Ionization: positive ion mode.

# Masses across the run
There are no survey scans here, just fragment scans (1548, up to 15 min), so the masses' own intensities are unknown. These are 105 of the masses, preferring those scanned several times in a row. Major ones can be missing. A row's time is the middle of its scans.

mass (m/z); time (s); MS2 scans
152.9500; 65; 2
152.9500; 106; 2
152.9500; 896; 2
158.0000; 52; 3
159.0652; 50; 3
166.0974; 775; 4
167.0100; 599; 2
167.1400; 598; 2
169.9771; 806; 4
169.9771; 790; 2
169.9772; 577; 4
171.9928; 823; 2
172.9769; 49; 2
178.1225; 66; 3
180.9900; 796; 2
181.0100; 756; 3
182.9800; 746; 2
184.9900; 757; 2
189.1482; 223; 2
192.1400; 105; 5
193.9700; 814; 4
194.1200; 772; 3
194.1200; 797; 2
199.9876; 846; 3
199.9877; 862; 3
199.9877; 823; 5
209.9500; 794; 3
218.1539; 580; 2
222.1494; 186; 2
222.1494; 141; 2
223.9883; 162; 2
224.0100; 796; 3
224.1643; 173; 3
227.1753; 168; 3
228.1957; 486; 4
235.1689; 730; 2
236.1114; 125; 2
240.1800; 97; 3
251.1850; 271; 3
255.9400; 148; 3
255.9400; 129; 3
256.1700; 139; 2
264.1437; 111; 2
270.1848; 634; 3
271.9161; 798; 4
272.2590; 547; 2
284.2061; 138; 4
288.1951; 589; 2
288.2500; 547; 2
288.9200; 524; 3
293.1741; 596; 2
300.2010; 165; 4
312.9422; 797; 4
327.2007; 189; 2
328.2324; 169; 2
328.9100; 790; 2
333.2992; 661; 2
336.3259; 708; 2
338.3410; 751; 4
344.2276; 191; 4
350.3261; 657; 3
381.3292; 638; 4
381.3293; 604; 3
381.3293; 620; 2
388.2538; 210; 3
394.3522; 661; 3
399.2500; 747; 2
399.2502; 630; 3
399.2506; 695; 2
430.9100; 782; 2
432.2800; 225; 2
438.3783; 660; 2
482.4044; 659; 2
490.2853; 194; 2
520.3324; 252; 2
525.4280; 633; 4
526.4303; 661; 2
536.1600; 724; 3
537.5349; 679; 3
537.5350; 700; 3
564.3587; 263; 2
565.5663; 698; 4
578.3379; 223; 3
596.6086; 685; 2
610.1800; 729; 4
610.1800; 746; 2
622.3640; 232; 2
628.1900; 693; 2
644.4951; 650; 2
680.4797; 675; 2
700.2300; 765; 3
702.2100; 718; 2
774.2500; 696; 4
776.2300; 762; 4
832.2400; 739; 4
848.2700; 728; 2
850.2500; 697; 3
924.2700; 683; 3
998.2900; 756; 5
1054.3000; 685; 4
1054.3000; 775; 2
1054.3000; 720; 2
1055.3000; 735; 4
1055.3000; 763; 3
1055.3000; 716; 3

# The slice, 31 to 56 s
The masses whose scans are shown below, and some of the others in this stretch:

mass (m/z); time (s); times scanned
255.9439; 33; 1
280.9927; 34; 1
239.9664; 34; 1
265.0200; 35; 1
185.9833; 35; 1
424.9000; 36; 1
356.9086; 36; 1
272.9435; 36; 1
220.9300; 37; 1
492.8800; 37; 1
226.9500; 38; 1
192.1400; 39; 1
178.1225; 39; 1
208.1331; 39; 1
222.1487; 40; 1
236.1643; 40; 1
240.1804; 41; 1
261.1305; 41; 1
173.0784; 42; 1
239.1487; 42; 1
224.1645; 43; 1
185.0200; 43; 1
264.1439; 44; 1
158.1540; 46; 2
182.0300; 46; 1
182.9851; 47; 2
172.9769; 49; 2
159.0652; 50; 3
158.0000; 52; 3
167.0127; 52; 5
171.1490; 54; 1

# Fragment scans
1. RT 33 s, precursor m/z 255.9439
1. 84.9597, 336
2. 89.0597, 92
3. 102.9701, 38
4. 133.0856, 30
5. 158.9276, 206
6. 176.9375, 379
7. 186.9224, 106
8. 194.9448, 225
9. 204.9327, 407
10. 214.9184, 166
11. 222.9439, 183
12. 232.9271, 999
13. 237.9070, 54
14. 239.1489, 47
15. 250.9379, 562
Reads as inorganic or metal-containing ion.

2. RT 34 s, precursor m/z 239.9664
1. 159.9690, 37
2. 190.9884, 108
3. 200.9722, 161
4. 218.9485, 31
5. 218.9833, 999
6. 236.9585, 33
Reads as inorganic or metal-containing ion.

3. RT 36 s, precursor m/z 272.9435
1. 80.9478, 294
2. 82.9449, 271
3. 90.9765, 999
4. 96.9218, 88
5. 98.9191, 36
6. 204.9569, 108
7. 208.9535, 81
Reads as inorganic or metal-containing ion.

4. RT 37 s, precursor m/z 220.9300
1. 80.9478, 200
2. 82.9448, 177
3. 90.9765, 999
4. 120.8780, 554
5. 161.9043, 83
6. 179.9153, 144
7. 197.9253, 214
Reads as inorganic or metal-containing ion.

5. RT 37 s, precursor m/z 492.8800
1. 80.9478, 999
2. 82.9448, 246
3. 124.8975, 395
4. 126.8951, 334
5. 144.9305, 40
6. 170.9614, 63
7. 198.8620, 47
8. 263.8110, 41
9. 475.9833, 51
Reads as inorganic or metal-containing ion.

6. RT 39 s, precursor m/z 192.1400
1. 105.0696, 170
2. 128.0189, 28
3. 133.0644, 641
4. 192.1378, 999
Ion formula C12H18NO+; adduct and structure open.
Annotated peaks: m/z 105.0696 C8H9+ (C4H9NO lost); m/z 133.0644 C9H9O+ (C3H9N lost); m/z 192.1378 precursor

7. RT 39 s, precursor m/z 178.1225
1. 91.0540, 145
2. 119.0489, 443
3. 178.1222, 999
Ion formula C11H16NO+; adduct and structure open. A better scan would help confirm this.
Annotated peaks: m/z 91.0540 C7H7+ (C4H9NO lost); m/z 119.0489 C8H7O+ (C3H9N lost); m/z 178.1222 precursor

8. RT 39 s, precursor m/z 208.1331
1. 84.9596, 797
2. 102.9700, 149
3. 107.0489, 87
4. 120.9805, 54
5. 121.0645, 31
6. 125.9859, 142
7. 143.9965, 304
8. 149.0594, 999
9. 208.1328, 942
Ion formula C12H18NO2+; adduct and structure open.

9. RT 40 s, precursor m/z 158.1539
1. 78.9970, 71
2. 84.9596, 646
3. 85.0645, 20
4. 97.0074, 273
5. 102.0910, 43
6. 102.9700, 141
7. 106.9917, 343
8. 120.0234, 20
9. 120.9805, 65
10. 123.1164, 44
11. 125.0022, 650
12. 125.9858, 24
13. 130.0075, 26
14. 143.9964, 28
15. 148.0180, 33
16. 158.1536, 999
Best ion formula, uncertain: C9H20NO+. Much of the strong signal is not assigned to this ion.

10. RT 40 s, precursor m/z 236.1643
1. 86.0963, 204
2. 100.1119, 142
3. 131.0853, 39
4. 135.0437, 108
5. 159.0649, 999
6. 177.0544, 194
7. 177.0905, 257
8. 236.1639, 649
Best ion formula, uncertain: C14H22NO2+.

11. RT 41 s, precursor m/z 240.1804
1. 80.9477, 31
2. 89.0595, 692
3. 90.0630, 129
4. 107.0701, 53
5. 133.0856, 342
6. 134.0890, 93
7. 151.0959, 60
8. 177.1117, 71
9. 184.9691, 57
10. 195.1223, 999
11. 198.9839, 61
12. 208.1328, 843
[M+NH4]+ of C10H22O5; a weak lead is 3,6,9,12-Tetraoxatetradecan-1-ol, CCOCCOCCOCCOCCO or something close to it. Likely class: Organooxygen compounds.
Annotated peaks: m/z 89.0595 C4H9O2+; m/z 107.0701 C4H11O3+; m/z 151.0959 C6H15O4+ (C4H11NO lost); m/z 177.1117 C8H17O4+; m/z 195.1223 C8H19O5+ (C2H7N lost)
Possible structures for C10H22O5 [M+NH4]+ (probability): 3,6,9,12-Tetraoxatetradecan-1-ol, CCOCCOCCOCCOCCO 0.40; something else 0.60

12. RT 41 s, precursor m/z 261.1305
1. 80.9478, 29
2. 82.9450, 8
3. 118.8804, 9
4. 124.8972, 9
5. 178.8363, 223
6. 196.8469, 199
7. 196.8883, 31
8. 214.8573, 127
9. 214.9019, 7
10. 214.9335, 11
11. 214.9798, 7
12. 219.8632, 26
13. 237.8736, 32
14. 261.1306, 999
Ion formula C10H22NaO6+; adduct and structure open. Another ion of the same compound would help confirm this.

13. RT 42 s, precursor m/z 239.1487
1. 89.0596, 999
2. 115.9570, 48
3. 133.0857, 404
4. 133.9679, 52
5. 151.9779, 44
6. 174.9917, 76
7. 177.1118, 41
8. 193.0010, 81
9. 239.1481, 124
Likely pentaethylene glycol, OCCOCCOCCOCCOCCO (C10H22O6, [M+H]+). Likely class: Organooxygen compounds. A better scan would help confirm this.
Annotated peaks: m/z 89.0596 C4H9O2+; m/z 133.0857 C6H13O3+; m/z 177.1118 C8H17O4+ (C2H6O2 lost); m/z 239.1481 precursor
Possible structures for C10H22O6 [M+H]+ (probability): pentaethylene glycol, OCCOCCOCCOCCOCCO 0.84; something else 0.16

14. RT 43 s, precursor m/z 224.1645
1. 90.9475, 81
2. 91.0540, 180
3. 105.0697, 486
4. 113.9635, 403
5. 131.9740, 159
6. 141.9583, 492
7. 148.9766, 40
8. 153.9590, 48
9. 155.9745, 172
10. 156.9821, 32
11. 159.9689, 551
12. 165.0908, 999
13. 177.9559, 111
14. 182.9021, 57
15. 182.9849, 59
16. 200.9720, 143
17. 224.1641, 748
Best ion formula, uncertain: C13H22NO2+. A better scan would help confirm this.

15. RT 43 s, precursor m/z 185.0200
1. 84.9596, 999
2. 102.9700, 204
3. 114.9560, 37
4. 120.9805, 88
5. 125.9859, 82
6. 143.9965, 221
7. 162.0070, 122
Reads as inorganic or metal-containing ion.

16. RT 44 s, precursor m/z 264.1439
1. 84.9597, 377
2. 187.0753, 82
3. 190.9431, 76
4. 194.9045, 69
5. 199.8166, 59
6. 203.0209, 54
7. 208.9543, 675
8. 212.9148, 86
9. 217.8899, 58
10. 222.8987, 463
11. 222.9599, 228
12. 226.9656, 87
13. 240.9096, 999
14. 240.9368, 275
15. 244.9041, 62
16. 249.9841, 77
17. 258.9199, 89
Reads as inorganic or metal-containing ion.

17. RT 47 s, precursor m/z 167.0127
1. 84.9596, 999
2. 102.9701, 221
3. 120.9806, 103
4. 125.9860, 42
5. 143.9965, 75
Reads as inorganic or metal-containing ion.

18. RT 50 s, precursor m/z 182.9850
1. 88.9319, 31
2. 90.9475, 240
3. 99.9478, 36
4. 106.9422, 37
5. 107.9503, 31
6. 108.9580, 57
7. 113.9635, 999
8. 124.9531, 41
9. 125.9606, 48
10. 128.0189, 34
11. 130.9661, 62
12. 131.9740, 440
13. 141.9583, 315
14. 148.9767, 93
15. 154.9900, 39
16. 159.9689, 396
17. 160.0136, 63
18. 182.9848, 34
Reads as inorganic or metal-containing ion.

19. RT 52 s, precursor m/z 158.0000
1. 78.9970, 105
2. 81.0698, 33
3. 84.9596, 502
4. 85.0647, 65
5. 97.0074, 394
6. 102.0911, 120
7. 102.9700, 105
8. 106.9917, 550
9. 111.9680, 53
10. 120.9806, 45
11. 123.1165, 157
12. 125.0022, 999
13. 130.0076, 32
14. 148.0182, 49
Unknown.

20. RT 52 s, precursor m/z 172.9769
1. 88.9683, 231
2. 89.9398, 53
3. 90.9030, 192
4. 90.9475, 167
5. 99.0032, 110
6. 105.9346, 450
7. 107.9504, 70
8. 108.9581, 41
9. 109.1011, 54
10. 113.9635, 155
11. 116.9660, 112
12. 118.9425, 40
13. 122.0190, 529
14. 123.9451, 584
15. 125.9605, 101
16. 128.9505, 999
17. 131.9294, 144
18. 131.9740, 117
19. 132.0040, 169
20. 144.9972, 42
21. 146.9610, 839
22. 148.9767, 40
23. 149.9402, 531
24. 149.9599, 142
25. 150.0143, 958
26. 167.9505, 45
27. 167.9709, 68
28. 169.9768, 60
Reads as inorganic or metal-containing ion.

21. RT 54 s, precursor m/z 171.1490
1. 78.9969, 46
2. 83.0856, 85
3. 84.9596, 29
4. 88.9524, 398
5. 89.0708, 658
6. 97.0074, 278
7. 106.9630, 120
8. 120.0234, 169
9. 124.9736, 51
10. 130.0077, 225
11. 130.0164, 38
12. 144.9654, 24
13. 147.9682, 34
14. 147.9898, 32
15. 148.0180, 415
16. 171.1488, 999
[M+H]+ of C9H18N2O; best candidate, uncertain: 3-Cyclohexyl-1,1-dimethylurea, CN(C)C(=O)NC1CCCCC1.

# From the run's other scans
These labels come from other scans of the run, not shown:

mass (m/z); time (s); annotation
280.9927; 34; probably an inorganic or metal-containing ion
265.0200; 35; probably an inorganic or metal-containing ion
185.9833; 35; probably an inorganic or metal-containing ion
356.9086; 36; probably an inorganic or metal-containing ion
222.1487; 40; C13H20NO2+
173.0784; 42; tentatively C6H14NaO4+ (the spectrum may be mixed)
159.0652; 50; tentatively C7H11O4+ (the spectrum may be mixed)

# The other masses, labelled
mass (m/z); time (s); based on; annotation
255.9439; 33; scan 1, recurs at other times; probably an inorganic or metal-containing ion (perhaps background, or a peak's tail)
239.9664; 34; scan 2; probably an inorganic or metal-containing ion
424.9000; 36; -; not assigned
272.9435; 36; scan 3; probably an inorganic or metal-containing ion
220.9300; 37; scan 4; probably an inorganic or metal-containing ion
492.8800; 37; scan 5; probably an inorganic or metal-containing ion
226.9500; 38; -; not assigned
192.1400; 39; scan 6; C12H18NO+
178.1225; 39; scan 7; probably C11H16NO+
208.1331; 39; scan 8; probably C12H18NO2+
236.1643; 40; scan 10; tentatively C14H22NO2+
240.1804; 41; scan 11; tentatively 3,6,9,12-Tetraoxatetradecan-1-ol or an isomer, C10H22O5 [M+NH4]+, usually a lab contaminant
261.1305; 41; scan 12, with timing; probably [M+Na]+ of the molecule that gives 239.1487 (likely pentaethylene glycol), usually a lab contaminant
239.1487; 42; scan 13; likely pentaethylene glycol, C10H22O6 [M+H]+, usually a lab contaminant
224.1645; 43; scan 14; tentatively C13H22NO2+
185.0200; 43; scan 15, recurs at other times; probably an inorganic or metal-containing ion (perhaps background, or a peak's tail)
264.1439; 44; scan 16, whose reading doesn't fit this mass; not assigned
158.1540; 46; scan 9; tentatively C9H20NO+ (the spectrum may be mixed)
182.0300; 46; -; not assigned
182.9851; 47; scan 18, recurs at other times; probably an inorganic or metal-containing ion (perhaps background, or a peak's tail)
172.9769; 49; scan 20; probably an inorganic or metal-containing ion
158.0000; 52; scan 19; not assigned
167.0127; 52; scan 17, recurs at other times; probably an inorganic or metal-containing ion (perhaps background, or a peak's tail)
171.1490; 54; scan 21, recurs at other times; tentatively 3-Cyclohexyl-1,1-dimethylurea, C9H18N2O [M+H]+ (perhaps background, or a peak's tail)

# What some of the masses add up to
- At 42 s, 2 masses probably come from one molecule, likely pentaethylene glycol (C10H22O6), usually a lab contaminant: 239.1487 [M+H]+ and 261.1305 [M+Na]+.